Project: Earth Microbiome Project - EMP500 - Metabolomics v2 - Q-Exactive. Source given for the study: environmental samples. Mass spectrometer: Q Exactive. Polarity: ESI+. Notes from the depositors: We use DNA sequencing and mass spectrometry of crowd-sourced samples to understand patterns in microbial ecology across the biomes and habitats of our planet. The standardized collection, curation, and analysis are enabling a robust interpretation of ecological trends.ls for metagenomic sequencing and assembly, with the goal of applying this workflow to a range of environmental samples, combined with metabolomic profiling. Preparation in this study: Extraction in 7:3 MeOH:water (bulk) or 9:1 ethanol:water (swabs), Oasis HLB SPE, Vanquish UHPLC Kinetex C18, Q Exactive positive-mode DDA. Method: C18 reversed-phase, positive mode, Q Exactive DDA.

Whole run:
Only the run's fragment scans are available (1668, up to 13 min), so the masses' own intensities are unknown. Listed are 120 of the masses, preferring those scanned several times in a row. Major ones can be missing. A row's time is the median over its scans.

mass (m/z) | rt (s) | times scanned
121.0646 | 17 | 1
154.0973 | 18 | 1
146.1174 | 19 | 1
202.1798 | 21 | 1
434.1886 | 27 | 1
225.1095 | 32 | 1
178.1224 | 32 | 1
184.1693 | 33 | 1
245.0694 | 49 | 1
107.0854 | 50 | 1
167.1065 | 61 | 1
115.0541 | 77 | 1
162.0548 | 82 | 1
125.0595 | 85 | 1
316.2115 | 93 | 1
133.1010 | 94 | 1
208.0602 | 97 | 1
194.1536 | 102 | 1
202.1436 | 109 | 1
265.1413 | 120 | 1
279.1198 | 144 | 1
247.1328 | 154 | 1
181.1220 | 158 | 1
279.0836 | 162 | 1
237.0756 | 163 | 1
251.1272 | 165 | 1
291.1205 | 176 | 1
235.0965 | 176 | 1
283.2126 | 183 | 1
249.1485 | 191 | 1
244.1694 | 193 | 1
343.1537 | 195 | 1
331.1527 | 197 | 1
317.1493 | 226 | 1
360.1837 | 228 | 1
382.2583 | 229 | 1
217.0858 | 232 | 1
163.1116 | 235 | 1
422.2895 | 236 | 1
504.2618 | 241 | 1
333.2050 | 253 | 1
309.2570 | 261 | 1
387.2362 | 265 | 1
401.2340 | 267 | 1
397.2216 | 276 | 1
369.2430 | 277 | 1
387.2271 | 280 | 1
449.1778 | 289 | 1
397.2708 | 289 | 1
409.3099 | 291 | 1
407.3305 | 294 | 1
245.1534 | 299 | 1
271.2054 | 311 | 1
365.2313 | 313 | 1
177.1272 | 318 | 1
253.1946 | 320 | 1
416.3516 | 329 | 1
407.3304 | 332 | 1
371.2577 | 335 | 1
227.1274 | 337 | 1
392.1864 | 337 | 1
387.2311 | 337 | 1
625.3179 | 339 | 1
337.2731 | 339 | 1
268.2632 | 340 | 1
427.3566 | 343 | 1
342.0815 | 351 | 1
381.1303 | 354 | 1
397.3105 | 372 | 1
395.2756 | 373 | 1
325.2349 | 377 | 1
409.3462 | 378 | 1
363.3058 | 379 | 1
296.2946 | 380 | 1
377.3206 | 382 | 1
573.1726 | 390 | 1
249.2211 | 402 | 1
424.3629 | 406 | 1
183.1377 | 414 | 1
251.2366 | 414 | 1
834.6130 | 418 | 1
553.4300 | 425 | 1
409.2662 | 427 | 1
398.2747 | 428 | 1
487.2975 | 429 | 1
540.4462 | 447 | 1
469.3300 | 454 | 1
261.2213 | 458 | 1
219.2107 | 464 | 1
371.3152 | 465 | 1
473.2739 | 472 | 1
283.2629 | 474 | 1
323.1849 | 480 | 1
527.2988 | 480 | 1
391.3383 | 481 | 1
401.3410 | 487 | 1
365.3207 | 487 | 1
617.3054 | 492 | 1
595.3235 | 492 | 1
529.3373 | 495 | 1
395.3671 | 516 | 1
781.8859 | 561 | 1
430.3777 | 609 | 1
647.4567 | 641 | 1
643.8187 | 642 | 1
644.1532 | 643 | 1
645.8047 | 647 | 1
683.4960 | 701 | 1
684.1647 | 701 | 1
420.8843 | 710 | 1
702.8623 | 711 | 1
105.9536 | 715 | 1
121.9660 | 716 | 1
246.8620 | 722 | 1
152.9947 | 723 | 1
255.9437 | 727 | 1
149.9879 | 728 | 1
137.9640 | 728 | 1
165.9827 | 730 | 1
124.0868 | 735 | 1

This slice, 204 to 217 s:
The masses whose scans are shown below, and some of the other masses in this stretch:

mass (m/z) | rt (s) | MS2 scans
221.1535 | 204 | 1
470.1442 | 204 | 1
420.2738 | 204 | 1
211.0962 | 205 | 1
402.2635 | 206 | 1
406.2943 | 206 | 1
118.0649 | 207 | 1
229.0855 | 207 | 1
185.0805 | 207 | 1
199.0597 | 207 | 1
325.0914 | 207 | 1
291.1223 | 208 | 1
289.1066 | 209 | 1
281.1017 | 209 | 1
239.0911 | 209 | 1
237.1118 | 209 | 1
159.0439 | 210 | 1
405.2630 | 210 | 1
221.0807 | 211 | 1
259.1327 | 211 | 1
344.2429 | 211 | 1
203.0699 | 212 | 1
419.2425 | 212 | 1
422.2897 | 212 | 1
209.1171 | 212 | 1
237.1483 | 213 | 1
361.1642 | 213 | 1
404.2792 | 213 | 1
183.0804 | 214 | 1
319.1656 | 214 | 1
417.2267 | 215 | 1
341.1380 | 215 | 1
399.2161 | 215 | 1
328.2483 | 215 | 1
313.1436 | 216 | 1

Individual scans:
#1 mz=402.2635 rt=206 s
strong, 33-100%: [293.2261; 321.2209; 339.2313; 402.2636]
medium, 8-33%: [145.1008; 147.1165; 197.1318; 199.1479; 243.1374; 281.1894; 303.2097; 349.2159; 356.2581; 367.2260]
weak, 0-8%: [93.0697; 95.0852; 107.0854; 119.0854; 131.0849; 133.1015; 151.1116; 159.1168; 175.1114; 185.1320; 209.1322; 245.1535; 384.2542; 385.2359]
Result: Ion formula C24H36NO4+; adduct and structure open. Confidence 1.00. Class: Steroids and steroid derivatives.
Peak assignments:
93.0697 C7H9+
95.0852 C7H11+
107.0854 C8H11+
119.0854 C9H11+
131.0849 C10H11+
145.1008 C11H13+
147.1165 C11H15+
151.1116 C10H15O+
159.1168 C12H15+
175.1114 C12H15O+
185.1320 C14H17+
197.1318 C15H17+
199.1479 C15H19+
209.1322 C16H17+
243.1374 C16H19O2+
245.1535 C16H21O2+
281.1894 C20H25O+
293.2261 C22H29+
303.2097 C23H27+
321.2209 C23H29O+
339.2313 C23H31O2+
349.2159 C24H29O2+
356.2581 C23H34NO2+
367.2260 C24H31O3+
385.2359 C24H33O4+
402.2636 precursor

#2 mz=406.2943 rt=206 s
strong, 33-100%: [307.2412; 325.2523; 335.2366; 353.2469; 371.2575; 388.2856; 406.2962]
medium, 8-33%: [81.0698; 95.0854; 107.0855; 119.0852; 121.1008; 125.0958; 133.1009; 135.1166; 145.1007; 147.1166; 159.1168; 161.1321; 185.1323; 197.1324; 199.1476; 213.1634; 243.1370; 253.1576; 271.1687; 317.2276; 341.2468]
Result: Ion formula C24H40NO4+; adduct and structure open. Confidence 1.00. Class: Steroids and steroid derivatives.
Peak assignments:
81.0698 C6H9+
95.0854 C7H11+
107.0855 C8H11+
119.0852 C9H11+
125.0958 C8H13O+
135.1166 C10H15+
145.1007 C11H13+
147.1166 C11H15+
159.1168 C12H15+
161.1321 C12H17+
185.1323 C14H17+
197.1324 C15H17+
199.1476 C15H19+
213.1634 C16H21+
307.2412 C23H31+
325.2523 C23H33O+
335.2366 C24H31O+
341.2468 C23H33O2+
353.2469 C24H33O2+
371.2575 C24H35O3+
406.2962 precursor

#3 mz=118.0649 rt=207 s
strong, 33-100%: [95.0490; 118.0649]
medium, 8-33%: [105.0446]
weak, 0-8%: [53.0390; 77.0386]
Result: Ion formula probably C8H8N+.

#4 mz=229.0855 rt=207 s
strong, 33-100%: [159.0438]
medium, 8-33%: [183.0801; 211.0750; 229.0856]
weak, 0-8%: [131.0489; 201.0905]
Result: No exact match. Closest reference: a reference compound, CCC1C(=O)OC23C=CC4C(C(=O)OC)=COC(OC12)C43 ([M+H-H2O]+ 275.0914), shifted by -46.0055 (-CH2O2). That gives C14H13O3+. Treat the relationship as a lead only.
Peak assignments:
159.0438 C10H7O2+
183.0801 C13H11O+
201.0905 C13H13O2+
211.0750 C14H11O2+
229.0856 precursor

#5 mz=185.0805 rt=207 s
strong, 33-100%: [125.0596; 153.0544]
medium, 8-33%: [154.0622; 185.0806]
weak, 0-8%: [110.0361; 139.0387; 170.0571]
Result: C9H12O4, seen as [M+H]+. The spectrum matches 3,4,5-Trimethoxyphenol, COc1cc(O)cc(OC)c1OC (MSI level 2). Class: Benzenoids > Phenols.
Peak assignments:
125.0596 C7H9O2+
139.0387 C7H7O3+
153.0544 C8H9O3+
154.0622 C8H10O3+•
185.0806 precursor

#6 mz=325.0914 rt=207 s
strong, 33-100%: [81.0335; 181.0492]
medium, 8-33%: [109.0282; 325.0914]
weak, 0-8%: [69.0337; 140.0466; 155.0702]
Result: Ion formula C15H17O8+; adduct and structure open. Confidence 0.97.
Candidates for C15H20O10 [M+H-2H2O]+, with the chance of each:
COc1cc(C(=O)OCC2OC(O)C(O)C(O)C2O)cc(OC)c1O (16%)
not listed (84%)
Peak assignments:
69.0337 C4H5O+
81.0335 C5H5O+
109.0282 C6H5O2+
155.0702 C8H11O3+
181.0492 C9H9O4+
325.0914 precursor

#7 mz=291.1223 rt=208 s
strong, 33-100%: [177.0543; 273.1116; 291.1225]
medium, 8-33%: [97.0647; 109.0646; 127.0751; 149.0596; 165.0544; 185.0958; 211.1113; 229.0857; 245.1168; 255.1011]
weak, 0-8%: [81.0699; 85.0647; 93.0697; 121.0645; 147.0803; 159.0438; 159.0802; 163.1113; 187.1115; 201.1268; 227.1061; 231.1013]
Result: Ion formula C16H19O5+; adduct and structure open. Confidence 1.00.
Candidates for C16H18O5 [M+H]+, with the chance of each:
CC(=CCc1cc(C)c2c(c1O)C(=O)OC2)CCC(=O)O (13%)
CC(=CCc1cc2c(c(C)c1O)COC2=O)CCC(=O)O (in silico) (4%)
not listed (83%)
Peak assignments:
81.0699 C6H9+
85.0647 C5H9O+
93.0697 C7H9+
97.0647 C6H9O+
109.0646 C7H9O+
121.0645 C8H9O+
127.0751 C7H11O2+
147.0803 C10H11O+
149.0596 C9H9O2+
159.0438 C10H7O2+
159.0802 C11H11O+
163.1113 C11H15O+
165.0544 C9H9O3+
177.0543 C10H9O3+
185.0958 C13H13O+
187.1115 C13H15O+
201.1268 C14H17O+
211.1113 C15H15O+
227.1061 C15H15O2+
229.0857 C14H13O3+
231.1013 C14H15O3+
245.1168 C15H17O3+
255.1011 C16H15O3+
273.1116 C16H17O4+
291.1225 precursor

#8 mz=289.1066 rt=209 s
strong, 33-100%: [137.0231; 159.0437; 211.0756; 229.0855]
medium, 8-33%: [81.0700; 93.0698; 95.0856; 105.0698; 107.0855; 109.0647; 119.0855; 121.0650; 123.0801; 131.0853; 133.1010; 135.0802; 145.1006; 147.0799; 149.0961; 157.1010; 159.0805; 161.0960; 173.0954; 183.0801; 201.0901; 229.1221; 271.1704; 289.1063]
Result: Ion formula probably C16H17O5+. Confidence 0.83.
Peak assignments:
81.0700 C6H9+
93.0698 C7H9+
95.0856 C7H11+
105.0698 C8H9+
107.0855 C8H11+
109.0647 C7H9O+
119.0855 C9H11+
121.0650 C8H9O+
123.0801 C8H11O+
131.0853 C10H11+
135.0802 C9H11O+
137.0231 C7H5O3+
145.1006 C11H13+
147.0799 C10H11O+
149.0961 C10H13O+
157.1010 C12H13+
159.0437 C10H7O2+
159.0805 C11H11O+
161.0960 C11H13O+
173.0954 C12H13O+
183.0801 C13H11O+
201.0901 C13H13O2+
211.0756 C14H11O2+
229.0855 C14H13O3+
289.1063 precursor

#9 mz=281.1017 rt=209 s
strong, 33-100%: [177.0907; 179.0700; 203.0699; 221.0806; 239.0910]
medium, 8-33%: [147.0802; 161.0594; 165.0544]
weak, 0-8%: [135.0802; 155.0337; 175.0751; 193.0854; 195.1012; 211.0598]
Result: Ion C14H17O6+, likely [M+H]+ of C14H16O6; structure open. Confidence 0.80.
Peak assignments:
135.0802 C9H11O+
147.0802 C10H11O+
155.0337 C7H7O4+
161.0594 C10H9O2+
165.0544 C9H9O3+
175.0751 C11H11O2+
177.0907 C11H13O2+
179.0700 C10H11O3+
193.0854 C11H13O3+
195.1012 C11H15O3+
203.0699 C12H11O3+
211.0598 C10H11O5+
221.0806 C12H13O4+
239.0910 C12H15O5+

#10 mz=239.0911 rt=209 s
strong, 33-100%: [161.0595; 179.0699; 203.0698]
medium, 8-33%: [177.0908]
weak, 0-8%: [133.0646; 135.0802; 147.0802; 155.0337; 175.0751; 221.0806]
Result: Ion formula C12H15O5+; adduct and structure open. Confidence 0.99.
Peak assignments:
133.0646 C9H9O+
135.0802 C9H11O+
147.0802 C10H11O+
155.0337 C7H7O4+
161.0595 C10H9O2+
175.0751 C11H11O2+
177.0908 C11H13O2+
179.0699 C10H11O3+
203.0698 C12H11O3+
221.0806 C12H13O4+

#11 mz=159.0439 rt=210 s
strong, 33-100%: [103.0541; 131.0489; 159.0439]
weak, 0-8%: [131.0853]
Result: Ion formula C10H7O2+; adduct and structure open. Confidence 1.00.
Peak assignments:
103.0541 C8H7+
131.0489 C9H7O+
159.0439 precursor

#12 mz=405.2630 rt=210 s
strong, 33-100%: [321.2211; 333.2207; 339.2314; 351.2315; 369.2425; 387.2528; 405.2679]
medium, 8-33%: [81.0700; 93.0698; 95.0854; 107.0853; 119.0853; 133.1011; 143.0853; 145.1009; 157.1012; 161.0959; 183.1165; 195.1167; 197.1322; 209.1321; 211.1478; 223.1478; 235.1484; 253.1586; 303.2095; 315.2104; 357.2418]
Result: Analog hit: Dehydrocholic acid | CC(CCC(=O)O)C1CCC2C3C(=O)CC4CC(=O)CCC4(C)C3CC(=O)C12C | [M+H]+ | delta +2.0157 | +H2. Ion C24H37O5+, neutral C24H36O5. The formula is firmer than the structure.
Peak assignments:
81.0700 C6H9+
93.0698 C7H9+
95.0854 C7H11+
107.0853 C8H11+
119.0853 C9H11+
143.0853 C11H11+
145.1009 C11H13+
157.1012 C12H13+
161.0959 C11H13O+
183.1165 C14H15+
195.1167 C15H15+
197.1322 C15H17+
209.1321 C16H17+
211.1478 C16H19+
303.2095 C23H27+
321.2211 C23H29O+
333.2207 C24H29O+
339.2314 C23H31O2+
351.2315 C24H31O2+
369.2425 C24H33O3+
387.2528 C24H35O4+
405.2679 precursor

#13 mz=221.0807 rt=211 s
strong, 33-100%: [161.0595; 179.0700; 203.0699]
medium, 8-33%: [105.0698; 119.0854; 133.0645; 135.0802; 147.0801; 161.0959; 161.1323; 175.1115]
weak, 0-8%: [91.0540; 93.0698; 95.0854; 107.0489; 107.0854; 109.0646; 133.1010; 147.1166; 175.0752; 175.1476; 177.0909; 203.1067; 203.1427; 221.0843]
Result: Ion formula C12H13O4+; adduct and structure open. Confidence 0.99.
Peak assignments:
91.0540 C7H7+
93.0698 C7H9+
105.0698 C8H9+
107.0489 C7H7O+
107.0854 C8H11+
109.0646 C7H9O+
119.0854 C9H11+
133.0645 C9H9O+
135.0802 C9H11O+
147.0801 C10H11O+
161.0595 C10H9O2+
175.0752 C11H11O2+
177.0909 C11H13O2+
179.0700 C10H11O3+
203.0699 C12H11O3+

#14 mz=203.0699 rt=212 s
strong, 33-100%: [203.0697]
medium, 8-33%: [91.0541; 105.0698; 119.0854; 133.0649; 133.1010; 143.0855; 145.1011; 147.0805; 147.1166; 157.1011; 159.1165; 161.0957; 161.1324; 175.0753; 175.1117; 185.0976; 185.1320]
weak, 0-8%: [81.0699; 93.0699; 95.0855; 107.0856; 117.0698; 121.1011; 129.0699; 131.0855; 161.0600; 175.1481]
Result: Ion formula probably C12H11O3+.

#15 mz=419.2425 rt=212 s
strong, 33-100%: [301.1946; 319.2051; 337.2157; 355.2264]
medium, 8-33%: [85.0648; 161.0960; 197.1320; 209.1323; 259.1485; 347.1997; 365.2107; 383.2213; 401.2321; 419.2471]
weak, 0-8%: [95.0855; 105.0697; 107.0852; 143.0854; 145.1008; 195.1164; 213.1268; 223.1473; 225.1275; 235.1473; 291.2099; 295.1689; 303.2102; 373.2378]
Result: Ion C24H35O6+, likely [M+H]+ of C24H34O6; structure open. Confidence 0.81. Class: Steroids and steroid derivatives.
Peak assignments:
85.0648 C5H9O+
95.0855 C7H11+
105.0697 C8H9+
107.0852 C8H11+
143.0854 C11H11+
145.1008 C11H13+
161.0960 C11H13O+
195.1164 C15H15+
197.1320 C15H17+
209.1323 C16H17+
213.1268 C15H17O+
223.1473 C17H19+
225.1275 C16H17O+
291.2099 C22H27+
301.1946 C23H25+
303.2102 C23H27+
319.2051 C23H27O+
337.2157 C23H29O2+
347.1997 C24H27O2+
355.2264 C23H31O3+
365.2107 C24H29O3+
373.2378 C23H33O4+
383.2213 C24H31O4+
401.2321 C24H33O5+
419.2471 precursor

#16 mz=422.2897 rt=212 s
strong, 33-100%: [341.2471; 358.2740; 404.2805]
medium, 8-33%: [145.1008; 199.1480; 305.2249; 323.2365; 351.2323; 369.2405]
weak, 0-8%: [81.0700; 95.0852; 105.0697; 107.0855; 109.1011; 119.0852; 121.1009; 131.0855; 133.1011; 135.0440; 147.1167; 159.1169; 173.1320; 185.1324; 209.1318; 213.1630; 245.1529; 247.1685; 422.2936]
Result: Elutes with scan 12, and together they fit one molecule, C24H36O5, as [M+H]+ there and [M+NH4]+ here. That would make the ion C24H40NO5+.
Candidates for C24H39NO5 [M+H]+, with the chance of each:
CC(CCC(=O)O)C1CCC2C3C(O)CC4CC(O)CCC4(C)C3CC(=O)NC12C (12%)
CC(CCC(=O)O)C1CCC2C3C(O)CC4CC(N)CCC4(C(=O)O)C3CCC12C (in silico) (6%)
not listed (82%)
Peak assignments:
81.0700 C6H9+
95.0852 C7H11+
105.0697 C8H9+
107.0855 C8H11+
109.1011 C8H13+
119.0852 C9H11+
131.0855 C10H11+
135.0440 C8H7O2+
145.1008 C11H13+
147.1167 C11H15+
159.1169 C12H15+
173.1320 C13H17+
185.1324 C14H17+
199.1480 C15H19+
209.1318 C16H17+
213.1630 C16H21+
245.1529 C16H21O2+
247.1685 C16H23O2+
323.2365 C23H31O+
341.2471 C23H33O2+
351.2323 C24H31O2+
358.2740 C23H36NO2+
422.2936 precursor

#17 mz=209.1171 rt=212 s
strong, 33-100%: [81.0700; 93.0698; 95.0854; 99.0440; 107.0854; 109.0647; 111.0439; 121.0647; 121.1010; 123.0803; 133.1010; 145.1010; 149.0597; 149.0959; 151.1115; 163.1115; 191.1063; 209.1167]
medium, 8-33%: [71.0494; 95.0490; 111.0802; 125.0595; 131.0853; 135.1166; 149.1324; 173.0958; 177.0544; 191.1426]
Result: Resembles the [M+H-2H2O]+ spectrum of Dihydrojasmonic Acid (CCCCCC1C(=O)CCC1CC(=O)O, m/z 177.1274); the precursor differs by +O2. Ion formula C12H17O3+. The scaffold is a hypothesis.
Peak assignments:
71.0494 C4H7O+
81.0700 C6H9+
93.0698 C7H9+
95.0490 C6H7O+
95.0854 C7H11+
99.0440 C5H7O2+
107.0854 C8H11+
109.0647 C7H9O+
111.0439 C6H7O2+
111.0802 C7H11O+
121.0647 C8H9O+
123.0803 C8H11O+
125.0595 C7H9O2+
131.0853 C10H11+
135.1166 C10H15+
149.0597 C9H9O2+
149.0959 C10H13O+
191.1063 C12H15O2+
209.1167 precursor

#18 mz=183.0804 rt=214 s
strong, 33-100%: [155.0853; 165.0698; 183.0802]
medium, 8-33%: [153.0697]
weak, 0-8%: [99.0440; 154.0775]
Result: Ion formula C13H11O+; adduct and structure open. Confidence 1.00.
Peak assignments:
153.0697 C12H9+
155.0853 C12H11+
165.0698 C13H9+
183.0802 precursor

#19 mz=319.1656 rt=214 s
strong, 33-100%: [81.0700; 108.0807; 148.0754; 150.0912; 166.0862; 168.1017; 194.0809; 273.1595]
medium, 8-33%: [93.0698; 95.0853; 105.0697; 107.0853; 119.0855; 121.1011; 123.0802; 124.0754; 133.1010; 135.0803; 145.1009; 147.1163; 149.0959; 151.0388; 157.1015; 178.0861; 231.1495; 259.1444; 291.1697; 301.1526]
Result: Ion C17H23N2O4+, likely [M+H]+ of C17H22N2O4; structure open. Confidence 0.86.
Peak assignments:
81.0700 C6H9+
93.0698 C7H9+
95.0853 C7H11+
105.0697 C8H9+
107.0853 C8H11+
108.0807 C7H10N+
119.0855 C9H11+
123.0802 C8H11O+
124.0754 C7H10NO+
135.0803 C9H11O+
145.1009 C11H13+
147.1163 C11H15+
148.0754 C9H10NO+
149.0959 C10H13O+
150.0912 C9H12NO+
151.0388 C8H7O3+
157.1015 C12H13+
166.0862 C9H12NO2+
168.1017 C9H14NO2+
178.0861 C10H12NO2+
194.0809 C10H12NO3+
231.1495 C14H19N2O+
259.1444 C15H19N2O2+
273.1595 C16H21N2O2+
291.1697 C16H23N2O3+

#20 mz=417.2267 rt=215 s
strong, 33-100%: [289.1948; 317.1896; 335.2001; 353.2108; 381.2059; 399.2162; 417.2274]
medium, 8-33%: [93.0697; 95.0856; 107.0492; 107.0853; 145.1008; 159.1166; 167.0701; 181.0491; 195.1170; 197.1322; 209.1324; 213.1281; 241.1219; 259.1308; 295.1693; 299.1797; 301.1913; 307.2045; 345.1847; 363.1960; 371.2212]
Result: Ion C24H33O6+, likely [M+H]+ of C24H32O6; structure open. Confidence 0.86. Class: Steroids and steroid derivatives.
Peak assignments:
93.0697 C7H9+
95.0856 C7H11+
107.0492 C7H7O+
107.0853 C8H11+
145.1008 C11H13+
159.1166 C12H15+
167.0701 C9H11O3+
181.0491 C9H9O4+
195.1170 C15H15+
197.1322 C15H17+
209.1324 C16H17+
213.1281 C15H17O+
241.1219 C16H17O2+
289.1948 C22H25+
295.1693 C20H23O2+
299.1797 C23H23+
307.2045 C22H27O+
317.1896 C23H25O+
335.2001 C23H27O2+
345.1847 C24H25O2+
353.2108 C23H29O3+
363.1960 C24H27O3+
371.2212 C23H31O4+
381.2059 C24H29O4+
399.2162 C24H31O5+
417.2274 precursor

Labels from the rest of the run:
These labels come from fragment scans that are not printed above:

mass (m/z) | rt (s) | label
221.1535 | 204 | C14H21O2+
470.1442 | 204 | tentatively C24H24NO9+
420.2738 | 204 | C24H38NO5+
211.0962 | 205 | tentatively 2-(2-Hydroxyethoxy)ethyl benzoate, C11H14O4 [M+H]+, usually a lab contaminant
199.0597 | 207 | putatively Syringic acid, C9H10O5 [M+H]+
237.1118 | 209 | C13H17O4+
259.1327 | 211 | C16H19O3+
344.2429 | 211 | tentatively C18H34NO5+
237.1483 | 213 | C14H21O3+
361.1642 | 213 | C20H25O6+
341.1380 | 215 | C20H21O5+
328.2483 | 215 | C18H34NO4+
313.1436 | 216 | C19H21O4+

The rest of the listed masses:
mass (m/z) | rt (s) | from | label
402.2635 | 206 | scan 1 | C24H36NO4+
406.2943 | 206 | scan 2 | C24H40NO4+
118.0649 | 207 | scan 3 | tentatively C8H8N+
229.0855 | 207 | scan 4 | C14H13O3+
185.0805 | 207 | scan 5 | putatively 3,4,5-Trimethoxyphenol, C9H12O4 [M+H]+
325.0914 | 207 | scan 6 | C15H17O8+
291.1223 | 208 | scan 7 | C16H19O5+
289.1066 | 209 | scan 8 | tentatively C16H17O5+
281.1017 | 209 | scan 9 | probably C14H16O6 [M+H]+
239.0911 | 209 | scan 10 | C12H15O5+
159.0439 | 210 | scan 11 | C10H7O2+
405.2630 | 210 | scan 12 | probably C24H36O5 [M+H]+
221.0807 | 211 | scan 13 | C12H13O4+
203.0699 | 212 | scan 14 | tentatively C12H11O3+
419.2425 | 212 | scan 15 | probably C24H34O6 [M+H]+
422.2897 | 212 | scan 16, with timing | probably [M+NH4]+ of the molecule that gives 405.2630 (C24H36O5)
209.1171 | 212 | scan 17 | C12H17O3+
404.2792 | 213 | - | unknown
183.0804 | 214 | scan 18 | C13H11O+
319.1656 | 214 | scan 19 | probably C17H22N2O4 [M+H]+
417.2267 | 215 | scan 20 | probably C24H32O6 [M+H]+
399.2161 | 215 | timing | probably [M+H-H2O]+ of the molecule that gives 417.2267 (C24H32O6)

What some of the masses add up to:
- At 210 s, 2 masses probably come from one molecule, C24H36O5: 405.2630 [M+H]+ and 422.2897 [M+NH4]+.
- At 215 s, 2 masses probably come from one molecule, C24H32O6: 417.2267 [M+H]+ and 399.2161 [M+H-H2O]+.